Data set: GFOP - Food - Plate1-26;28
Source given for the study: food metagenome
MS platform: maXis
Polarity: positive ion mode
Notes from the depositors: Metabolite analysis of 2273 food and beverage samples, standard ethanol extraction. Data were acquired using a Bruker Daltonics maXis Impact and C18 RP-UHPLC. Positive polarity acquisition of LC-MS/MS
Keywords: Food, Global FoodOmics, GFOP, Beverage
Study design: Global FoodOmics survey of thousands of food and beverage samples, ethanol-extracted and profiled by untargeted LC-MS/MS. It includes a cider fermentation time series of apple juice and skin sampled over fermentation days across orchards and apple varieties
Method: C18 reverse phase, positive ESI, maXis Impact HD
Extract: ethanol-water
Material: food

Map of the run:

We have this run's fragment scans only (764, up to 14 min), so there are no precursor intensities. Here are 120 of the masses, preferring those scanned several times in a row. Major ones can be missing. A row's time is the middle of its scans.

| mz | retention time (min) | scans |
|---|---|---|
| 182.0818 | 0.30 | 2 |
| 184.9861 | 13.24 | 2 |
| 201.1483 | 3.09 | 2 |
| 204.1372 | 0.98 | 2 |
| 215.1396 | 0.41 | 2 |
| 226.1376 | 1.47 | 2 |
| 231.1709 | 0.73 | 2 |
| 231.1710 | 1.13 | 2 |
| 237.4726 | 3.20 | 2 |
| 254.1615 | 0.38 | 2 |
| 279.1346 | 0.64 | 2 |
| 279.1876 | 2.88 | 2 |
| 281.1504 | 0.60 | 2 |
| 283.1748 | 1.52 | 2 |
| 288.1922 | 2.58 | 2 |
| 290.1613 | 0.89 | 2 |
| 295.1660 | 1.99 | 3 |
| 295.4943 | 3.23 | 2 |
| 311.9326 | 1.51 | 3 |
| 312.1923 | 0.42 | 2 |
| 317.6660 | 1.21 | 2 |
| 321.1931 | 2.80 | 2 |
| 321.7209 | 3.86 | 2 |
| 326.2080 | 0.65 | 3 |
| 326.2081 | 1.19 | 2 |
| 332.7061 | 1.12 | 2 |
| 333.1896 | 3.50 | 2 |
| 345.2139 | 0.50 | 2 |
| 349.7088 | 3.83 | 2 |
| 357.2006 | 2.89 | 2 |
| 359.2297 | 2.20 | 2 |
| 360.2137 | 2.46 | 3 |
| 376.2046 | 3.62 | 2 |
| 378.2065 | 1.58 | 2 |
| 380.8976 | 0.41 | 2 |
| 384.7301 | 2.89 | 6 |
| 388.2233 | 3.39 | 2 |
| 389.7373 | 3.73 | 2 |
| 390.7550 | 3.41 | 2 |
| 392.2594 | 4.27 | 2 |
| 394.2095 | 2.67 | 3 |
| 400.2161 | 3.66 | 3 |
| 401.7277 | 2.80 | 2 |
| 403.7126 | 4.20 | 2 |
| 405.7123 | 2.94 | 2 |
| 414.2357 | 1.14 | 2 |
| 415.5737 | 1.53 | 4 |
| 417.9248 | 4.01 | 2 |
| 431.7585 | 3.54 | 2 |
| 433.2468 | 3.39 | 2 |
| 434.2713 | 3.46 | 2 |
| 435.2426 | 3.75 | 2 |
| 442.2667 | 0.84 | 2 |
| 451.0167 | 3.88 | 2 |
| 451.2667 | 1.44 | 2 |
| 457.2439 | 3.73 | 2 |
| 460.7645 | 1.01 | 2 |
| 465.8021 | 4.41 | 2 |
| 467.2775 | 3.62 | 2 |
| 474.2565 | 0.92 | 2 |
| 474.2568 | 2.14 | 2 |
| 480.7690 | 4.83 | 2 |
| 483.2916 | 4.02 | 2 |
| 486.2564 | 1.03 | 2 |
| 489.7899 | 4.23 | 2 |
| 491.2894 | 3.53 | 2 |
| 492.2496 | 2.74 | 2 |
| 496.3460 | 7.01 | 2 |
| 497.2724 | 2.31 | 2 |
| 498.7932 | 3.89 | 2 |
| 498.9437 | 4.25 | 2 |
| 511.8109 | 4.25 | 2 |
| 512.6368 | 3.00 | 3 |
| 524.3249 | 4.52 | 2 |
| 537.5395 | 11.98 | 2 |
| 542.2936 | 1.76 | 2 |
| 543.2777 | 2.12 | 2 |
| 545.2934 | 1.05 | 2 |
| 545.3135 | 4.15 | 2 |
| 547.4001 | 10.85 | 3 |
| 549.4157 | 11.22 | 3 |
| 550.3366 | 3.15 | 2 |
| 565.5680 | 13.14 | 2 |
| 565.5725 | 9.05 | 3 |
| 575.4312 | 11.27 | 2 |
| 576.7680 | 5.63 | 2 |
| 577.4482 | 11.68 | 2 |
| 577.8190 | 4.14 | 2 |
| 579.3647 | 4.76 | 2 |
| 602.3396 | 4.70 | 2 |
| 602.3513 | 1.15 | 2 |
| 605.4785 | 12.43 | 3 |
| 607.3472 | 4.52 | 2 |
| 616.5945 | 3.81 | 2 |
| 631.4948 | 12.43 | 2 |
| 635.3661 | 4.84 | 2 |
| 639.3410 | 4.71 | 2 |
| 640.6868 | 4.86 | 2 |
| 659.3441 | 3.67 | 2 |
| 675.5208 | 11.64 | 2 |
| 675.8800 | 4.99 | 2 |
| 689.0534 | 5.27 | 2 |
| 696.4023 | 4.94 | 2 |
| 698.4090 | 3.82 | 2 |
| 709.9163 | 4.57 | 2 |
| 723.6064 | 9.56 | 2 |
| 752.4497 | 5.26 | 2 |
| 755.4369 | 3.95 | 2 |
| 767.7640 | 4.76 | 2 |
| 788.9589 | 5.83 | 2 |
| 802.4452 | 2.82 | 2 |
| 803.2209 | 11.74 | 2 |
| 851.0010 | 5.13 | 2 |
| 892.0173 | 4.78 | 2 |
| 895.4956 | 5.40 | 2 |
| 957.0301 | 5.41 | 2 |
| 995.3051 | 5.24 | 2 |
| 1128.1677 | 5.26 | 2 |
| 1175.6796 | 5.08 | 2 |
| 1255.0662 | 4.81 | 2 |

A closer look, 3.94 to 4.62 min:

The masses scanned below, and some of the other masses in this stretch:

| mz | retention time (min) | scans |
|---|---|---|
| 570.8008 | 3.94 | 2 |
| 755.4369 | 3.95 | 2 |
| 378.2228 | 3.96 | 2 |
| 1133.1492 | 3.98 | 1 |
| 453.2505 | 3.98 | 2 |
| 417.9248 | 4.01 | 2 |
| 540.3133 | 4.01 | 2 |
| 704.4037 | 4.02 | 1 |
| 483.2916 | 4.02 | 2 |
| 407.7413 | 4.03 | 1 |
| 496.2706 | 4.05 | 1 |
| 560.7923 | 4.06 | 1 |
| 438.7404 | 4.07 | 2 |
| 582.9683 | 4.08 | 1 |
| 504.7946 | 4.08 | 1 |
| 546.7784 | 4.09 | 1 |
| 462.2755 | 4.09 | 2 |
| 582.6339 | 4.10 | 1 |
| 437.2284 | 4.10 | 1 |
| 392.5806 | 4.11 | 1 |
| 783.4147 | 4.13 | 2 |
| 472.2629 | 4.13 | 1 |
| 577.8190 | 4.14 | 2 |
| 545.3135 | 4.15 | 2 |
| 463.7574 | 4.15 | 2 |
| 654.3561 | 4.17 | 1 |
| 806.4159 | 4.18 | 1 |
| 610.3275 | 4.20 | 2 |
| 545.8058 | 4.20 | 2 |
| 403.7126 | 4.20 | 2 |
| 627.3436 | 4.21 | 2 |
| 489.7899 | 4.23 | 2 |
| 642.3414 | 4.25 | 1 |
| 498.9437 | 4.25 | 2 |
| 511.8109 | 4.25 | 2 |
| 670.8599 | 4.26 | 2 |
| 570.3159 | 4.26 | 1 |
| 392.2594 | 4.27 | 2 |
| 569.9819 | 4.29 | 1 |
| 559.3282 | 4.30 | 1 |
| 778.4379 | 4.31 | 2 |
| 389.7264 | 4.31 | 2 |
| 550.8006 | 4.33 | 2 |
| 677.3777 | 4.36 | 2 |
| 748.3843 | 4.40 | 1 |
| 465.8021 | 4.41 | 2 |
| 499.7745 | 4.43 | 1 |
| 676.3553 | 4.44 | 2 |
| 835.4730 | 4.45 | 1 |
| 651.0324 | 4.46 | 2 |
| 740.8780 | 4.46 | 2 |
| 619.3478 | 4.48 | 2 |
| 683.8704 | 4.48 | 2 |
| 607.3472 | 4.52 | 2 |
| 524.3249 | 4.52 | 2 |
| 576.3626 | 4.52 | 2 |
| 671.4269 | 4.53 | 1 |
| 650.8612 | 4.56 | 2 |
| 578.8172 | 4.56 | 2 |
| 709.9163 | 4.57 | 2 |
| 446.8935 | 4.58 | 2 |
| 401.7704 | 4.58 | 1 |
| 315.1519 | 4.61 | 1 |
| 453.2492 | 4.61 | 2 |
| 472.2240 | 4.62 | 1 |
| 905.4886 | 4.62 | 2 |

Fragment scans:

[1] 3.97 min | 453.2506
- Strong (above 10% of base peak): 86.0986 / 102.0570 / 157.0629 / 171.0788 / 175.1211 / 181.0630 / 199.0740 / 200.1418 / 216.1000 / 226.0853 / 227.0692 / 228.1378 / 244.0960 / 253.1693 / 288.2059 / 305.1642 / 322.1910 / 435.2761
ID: Unknown.

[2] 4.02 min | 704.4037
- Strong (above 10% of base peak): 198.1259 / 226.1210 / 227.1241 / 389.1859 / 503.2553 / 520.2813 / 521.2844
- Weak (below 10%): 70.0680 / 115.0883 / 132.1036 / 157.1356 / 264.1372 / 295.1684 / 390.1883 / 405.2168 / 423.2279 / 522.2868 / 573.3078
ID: Likely formula C34H53N7O9 ([M+H]+, ion C34H54N7O9+). Estimated probability 0.99.
Annotated peaks: 389.1859 C19H25N4O5+ | 503.2553 C25H35N4O7+ | 520.2813 C25H38N5O7+ (C9H16N2O2 lost)

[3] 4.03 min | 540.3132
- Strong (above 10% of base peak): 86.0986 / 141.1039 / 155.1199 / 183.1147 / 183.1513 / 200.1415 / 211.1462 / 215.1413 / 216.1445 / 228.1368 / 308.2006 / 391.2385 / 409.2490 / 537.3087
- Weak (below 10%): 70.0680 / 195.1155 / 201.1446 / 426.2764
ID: Low-mass fragments fit 141.1039 C7H13N2O+.

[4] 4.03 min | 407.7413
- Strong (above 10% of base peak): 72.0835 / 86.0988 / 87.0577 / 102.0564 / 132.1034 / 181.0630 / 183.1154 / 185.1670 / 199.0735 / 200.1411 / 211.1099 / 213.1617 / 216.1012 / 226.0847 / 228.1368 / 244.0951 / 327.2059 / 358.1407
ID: Low-mass fragments fit 132.1034 C6H14NO2+, 102.0564 C4H8NO2+.

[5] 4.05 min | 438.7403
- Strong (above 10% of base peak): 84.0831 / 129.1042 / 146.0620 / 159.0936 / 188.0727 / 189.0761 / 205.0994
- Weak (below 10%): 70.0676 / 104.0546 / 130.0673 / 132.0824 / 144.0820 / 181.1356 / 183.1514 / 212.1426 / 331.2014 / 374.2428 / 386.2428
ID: Low-mass fragments fit 144.0820 C10H10N+, 132.0824 C9H10N+.

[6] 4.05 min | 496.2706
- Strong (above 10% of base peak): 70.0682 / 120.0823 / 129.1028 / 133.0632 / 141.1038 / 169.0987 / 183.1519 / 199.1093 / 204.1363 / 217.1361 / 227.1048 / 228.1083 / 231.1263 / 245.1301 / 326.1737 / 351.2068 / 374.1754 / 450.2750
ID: Low-mass fragments fit 141.1038 C7H13N2O+, 120.0823 C8H10N+. Possible markers: 120.0823 (phenylalanine immonium).

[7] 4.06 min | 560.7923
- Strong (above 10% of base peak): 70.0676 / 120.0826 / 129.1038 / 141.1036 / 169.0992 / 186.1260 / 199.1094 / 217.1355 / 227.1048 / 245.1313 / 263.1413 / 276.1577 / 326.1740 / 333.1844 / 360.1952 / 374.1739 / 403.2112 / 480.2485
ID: Low-mass fragments fit 141.1036 C7H13N2O+.

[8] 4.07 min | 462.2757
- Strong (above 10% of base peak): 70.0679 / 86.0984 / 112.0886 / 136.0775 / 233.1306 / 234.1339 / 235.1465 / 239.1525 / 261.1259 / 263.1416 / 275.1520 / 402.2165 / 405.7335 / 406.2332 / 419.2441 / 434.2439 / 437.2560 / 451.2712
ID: Neutral losses: C2H4 to 434.2439.

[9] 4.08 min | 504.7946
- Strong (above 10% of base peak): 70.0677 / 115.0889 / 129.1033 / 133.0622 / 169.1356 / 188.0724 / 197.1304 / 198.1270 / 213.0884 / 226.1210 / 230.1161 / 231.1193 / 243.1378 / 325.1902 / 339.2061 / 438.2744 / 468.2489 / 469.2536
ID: No annotation.

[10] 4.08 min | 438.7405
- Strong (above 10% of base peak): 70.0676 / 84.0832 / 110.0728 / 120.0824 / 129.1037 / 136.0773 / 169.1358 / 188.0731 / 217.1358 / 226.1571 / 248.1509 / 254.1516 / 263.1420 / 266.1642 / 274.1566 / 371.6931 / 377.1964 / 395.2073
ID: Low-mass fragments fit 136.0773 C8H10NO+. Possible markers: 136.0773 (tyrosine immonium).

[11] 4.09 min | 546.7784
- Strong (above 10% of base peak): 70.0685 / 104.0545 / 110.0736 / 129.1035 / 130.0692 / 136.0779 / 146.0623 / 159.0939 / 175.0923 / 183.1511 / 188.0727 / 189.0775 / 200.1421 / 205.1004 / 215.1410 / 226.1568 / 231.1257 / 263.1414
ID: Not annotated.

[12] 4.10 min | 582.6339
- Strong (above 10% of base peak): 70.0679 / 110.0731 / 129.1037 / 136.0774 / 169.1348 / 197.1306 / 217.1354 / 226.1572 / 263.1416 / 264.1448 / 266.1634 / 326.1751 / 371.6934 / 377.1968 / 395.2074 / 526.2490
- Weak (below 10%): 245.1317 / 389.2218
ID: Low-mass fragments fit 169.1348 C9H17N2O+.

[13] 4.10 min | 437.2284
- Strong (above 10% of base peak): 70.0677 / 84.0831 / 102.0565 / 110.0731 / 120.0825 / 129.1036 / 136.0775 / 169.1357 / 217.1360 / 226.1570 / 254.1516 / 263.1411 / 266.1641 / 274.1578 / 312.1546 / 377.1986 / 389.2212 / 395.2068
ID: No annotation.

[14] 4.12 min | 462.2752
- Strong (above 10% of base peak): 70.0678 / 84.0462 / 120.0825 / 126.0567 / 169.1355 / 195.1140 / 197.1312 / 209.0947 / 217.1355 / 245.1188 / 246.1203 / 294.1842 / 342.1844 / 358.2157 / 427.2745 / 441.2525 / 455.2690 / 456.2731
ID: Unassigned.

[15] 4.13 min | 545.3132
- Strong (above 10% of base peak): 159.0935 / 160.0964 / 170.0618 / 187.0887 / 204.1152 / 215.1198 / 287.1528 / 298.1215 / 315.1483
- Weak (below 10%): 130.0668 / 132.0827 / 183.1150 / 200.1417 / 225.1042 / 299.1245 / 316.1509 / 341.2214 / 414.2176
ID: Likely formula C27H40N6O6 ([M+H]+, ion C27H41N6O6+). Estimated probability 0.89.
Possible structures for C27H40N6O6 [M+H]+ (probability): 0.12 CC(C)CC(NC(=O)C(NC(=O)C(CCC(N)=O)NC(=O)C(N)Cc1c[nH]c2ccccc12)C(C)C)C(=O)O (in silico) | 0.07 CCC(C)C(NC(=O)C(NC(=O)C(CCC(N)=O)NC(=O)C(N)Cc1c[nH]c2ccccc12)C(C)C)C(=O)O (in silico) | 0.81 something else
Annotated peaks: 130.0668 C9H8N+ | 170.0618 C11H8NO+ | 187.0887 C11H11N2O+ | 215.1198 C13H15N2O+ | 225.1042 C14H13N2O+

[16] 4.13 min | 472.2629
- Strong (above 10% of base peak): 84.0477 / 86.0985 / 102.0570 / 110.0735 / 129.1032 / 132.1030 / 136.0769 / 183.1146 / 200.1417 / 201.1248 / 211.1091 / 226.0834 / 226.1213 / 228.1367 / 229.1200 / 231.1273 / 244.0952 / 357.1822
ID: Low-mass fragments fit 136.0769 C8H10NO+, 132.1030 C6H14NO2+. Possible markers: 136.0769 (tyrosine immonium).

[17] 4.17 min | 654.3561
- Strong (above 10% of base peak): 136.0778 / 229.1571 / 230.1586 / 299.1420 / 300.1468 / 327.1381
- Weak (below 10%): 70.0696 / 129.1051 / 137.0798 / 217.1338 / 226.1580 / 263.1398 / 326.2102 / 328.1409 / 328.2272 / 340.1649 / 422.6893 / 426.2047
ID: Likely formula C34H47N5O8 ([M+H]+, ion C34H48N5O8+). Estimated probability 0.95. Likely class: Carboxylic acids and derivatives.
Possible structures for C34H47N5O8 [M+H]+ (probability): 0.18 CC(C)CC(NC(=O)C1CCCN1C(=O)C(NC(=O)C(Cc1ccc(O)cc1)NC(=O)C(N)Cc1ccc(O)cc1)C(C)C)C(=O)O | 0.03 CCC(C)C(NC(=O)C1CCCN1C(=O)C(NC(=O)C(Cc1ccc(O)cc1)NC(=O)C(N)Cc1ccc(O)cc1)C(C)C)C(=O)O (in silico) | 0.79 something else
Annotated peaks: 217.1338 C13H17N2O+ | 229.1571 C11H21N2O3+ | 263.1398 C14H19N2O3+ | 299.1420 C17H19N2O3+ | 327.1381 C23H19O2+

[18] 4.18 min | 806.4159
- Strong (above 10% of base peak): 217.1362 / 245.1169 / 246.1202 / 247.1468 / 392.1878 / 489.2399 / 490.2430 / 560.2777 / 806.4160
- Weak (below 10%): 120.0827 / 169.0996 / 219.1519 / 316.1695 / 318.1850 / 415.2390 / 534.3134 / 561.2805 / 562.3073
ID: Tentatively CC(NC(=O)C(NC(=O)C(N)Cc1ccccc1)C(C)C)C(=O)N1CCCC1C(=O)NC(Cc1ccccc1)C(=O)N1CCCC1C(=O)NC(CCC(=O)O)C(=O)O or a related isomer (C41H55N7O10, [M+H]+). Estimated probability 0.60. Likely class: Carboxylic acids and derivatives.
Annotated peaks: 247.1468 C14H19N2O2+ | 489.2399 C29H33N2O5+ | 806.4160 precursor

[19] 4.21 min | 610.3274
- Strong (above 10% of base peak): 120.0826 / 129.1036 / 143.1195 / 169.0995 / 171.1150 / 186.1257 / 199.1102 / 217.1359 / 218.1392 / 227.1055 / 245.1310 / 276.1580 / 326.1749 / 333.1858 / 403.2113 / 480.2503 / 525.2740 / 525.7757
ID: Low-mass fragments fit 143.1195 C7H15N2O+.

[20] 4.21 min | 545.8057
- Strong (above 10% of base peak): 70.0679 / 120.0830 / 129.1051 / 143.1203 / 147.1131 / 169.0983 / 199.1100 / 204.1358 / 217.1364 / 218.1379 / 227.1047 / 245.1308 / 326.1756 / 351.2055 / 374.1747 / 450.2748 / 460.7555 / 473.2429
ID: Low-mass fragments fit 147.1131 C6H15N2O2+.

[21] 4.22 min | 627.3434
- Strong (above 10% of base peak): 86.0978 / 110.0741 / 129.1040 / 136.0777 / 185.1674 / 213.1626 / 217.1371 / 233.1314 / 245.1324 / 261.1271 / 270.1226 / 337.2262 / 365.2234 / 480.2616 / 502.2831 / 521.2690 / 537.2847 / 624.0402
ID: Low-mass fragments fit 86.0978 C5H12N+. Possible markers: 86.0978 (leucine or isoleucine immonium).

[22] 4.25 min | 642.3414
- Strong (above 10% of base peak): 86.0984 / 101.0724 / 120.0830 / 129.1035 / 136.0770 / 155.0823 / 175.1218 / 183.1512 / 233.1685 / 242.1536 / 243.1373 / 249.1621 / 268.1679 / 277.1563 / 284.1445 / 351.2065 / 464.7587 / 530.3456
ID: Low-mass fragments fit 136.0770 C8H10NO+, 101.0724 C4H9N2O+. Possible markers: 136.0770 (tyrosine immonium).

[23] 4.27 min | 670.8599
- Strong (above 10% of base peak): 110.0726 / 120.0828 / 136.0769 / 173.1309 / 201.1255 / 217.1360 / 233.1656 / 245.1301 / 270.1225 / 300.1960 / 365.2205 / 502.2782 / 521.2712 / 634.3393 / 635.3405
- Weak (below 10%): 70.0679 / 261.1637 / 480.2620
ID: Low-mass fragments fit 136.0769 C8H10NO+. Possible markers: 136.0769 (tyrosine immonium).

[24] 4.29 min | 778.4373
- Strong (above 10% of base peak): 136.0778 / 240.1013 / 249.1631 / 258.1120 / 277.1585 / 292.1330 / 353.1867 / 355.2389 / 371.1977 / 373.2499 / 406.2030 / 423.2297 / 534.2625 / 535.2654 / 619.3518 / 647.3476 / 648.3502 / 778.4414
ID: Likely formula C38H55N11O7 ([M+H]+, ion C38H56N11O7+). Estimated probability 0.71. Likely class: Carboxylic acids and derivatives. A better scan would help confirm this.
Annotated peaks: 249.1631 C19H21+ | 778.4414 precursor

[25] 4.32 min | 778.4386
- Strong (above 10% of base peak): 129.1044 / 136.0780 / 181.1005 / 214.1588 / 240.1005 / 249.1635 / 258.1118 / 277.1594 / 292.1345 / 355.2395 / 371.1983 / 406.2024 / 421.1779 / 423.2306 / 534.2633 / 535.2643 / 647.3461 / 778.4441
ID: Tentative composition C38H56N11O7+. A better scan would help confirm this. Estimated probability 0.61.
Annotated peaks: 214.1588 C15H20N+ | 249.1635 C19H21+ | 258.1118 C11H12N7O+ | 277.1594 C20H21O+ | 355.2395 C22H31N2O2+ | 778.4441 precursor

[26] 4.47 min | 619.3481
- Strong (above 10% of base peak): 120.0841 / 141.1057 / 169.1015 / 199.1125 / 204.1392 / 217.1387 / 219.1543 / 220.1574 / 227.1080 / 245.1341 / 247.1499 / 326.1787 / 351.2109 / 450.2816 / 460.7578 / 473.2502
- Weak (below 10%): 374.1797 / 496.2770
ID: Tentative composition C30H47N6O8+. This spectrum alone may not be enough to confirm it.

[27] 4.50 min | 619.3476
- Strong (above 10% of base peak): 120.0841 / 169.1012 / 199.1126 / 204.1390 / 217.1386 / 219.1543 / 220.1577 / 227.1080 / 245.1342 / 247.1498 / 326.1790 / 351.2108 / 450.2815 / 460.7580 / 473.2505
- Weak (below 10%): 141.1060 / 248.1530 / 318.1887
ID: Tentative composition C30H47N6O8+. This spectrum alone may not be enough to confirm it. Estimated probability 0.64.
Annotated peaks: 169.1012 C13H13+ | 199.1126 C14H15O+ | 204.1390 C13H18NO+ | 227.1080 C15H15O2+ | 245.1342 C19H17+ | 247.1498 C19H19+ | 318.1887 C22H24NO+ | 450.2815 C20H40N3O8+ (C10H7N3 lost)

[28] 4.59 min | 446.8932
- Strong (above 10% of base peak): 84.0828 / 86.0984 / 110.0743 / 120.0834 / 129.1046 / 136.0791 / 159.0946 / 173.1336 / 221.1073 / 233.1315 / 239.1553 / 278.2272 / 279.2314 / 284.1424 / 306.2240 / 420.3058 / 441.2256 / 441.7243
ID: Low-mass fragments fit 173.1336 C13H17+.

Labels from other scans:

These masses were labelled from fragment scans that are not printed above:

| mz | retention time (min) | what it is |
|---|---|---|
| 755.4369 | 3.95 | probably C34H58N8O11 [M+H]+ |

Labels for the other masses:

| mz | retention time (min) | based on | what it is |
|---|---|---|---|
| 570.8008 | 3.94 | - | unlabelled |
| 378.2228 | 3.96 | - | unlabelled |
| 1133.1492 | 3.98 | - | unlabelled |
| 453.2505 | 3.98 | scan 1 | unlabelled |
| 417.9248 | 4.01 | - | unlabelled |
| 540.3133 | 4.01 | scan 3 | unlabelled |
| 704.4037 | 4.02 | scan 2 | probably C34H53N7O9 [M+H]+ |
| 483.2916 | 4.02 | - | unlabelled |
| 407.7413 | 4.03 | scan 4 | unlabelled |
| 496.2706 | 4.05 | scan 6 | unlabelled |
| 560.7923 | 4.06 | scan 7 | unlabelled |
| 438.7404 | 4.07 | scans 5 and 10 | unlabelled |
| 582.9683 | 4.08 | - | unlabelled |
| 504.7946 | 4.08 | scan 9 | unlabelled |
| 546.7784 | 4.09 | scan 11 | unlabelled |
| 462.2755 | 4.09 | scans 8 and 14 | unlabelled |
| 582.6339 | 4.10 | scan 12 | unlabelled |
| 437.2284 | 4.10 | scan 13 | unlabelled |
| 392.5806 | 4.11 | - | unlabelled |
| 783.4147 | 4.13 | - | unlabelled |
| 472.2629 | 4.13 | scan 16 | unlabelled |
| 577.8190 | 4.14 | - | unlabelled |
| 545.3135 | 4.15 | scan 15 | probably C27H40N6O6 [M+H]+ |
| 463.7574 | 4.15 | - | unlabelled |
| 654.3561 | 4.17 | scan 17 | probably C34H47N5O8 [M+H]+ |
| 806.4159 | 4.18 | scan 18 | tentatively CC(NC(=O)C(NC(=O)C(N)Cc1ccccc1)C(C)C)C(=O)N1CCCC1C(=O)NC(Cc1ccccc1)C(=O)N1CCCC1C(=O)NC(CCC(=O)O)C(=O)O or an isomer, C41H55N7O10 [M+H]+ |
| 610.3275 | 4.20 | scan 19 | unlabelled |
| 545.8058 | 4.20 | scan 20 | unlabelled |
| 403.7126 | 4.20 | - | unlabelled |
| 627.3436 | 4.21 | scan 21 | unlabelled |
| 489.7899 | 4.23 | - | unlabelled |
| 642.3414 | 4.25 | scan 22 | unlabelled |
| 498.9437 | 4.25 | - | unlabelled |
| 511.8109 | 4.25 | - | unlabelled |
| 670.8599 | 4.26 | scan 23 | unlabelled |
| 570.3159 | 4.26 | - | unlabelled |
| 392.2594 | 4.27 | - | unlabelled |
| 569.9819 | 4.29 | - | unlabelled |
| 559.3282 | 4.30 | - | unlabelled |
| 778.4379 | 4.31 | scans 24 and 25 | probably C38H55N11O7 [M+H]+ |
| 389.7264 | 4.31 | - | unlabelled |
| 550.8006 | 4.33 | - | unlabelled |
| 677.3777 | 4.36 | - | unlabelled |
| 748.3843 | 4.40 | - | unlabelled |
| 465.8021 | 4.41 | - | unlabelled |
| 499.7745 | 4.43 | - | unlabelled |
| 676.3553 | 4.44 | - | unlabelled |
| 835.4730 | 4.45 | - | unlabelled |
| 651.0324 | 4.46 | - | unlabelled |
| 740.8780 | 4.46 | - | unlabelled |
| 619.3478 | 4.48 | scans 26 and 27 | tentatively C30H47N6O8+ |
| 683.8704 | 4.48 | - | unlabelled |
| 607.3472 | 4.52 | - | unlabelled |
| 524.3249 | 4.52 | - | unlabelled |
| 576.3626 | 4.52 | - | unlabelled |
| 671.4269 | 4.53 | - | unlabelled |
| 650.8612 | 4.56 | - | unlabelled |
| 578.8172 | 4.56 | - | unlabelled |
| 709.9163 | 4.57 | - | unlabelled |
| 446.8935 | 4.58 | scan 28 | unlabelled |
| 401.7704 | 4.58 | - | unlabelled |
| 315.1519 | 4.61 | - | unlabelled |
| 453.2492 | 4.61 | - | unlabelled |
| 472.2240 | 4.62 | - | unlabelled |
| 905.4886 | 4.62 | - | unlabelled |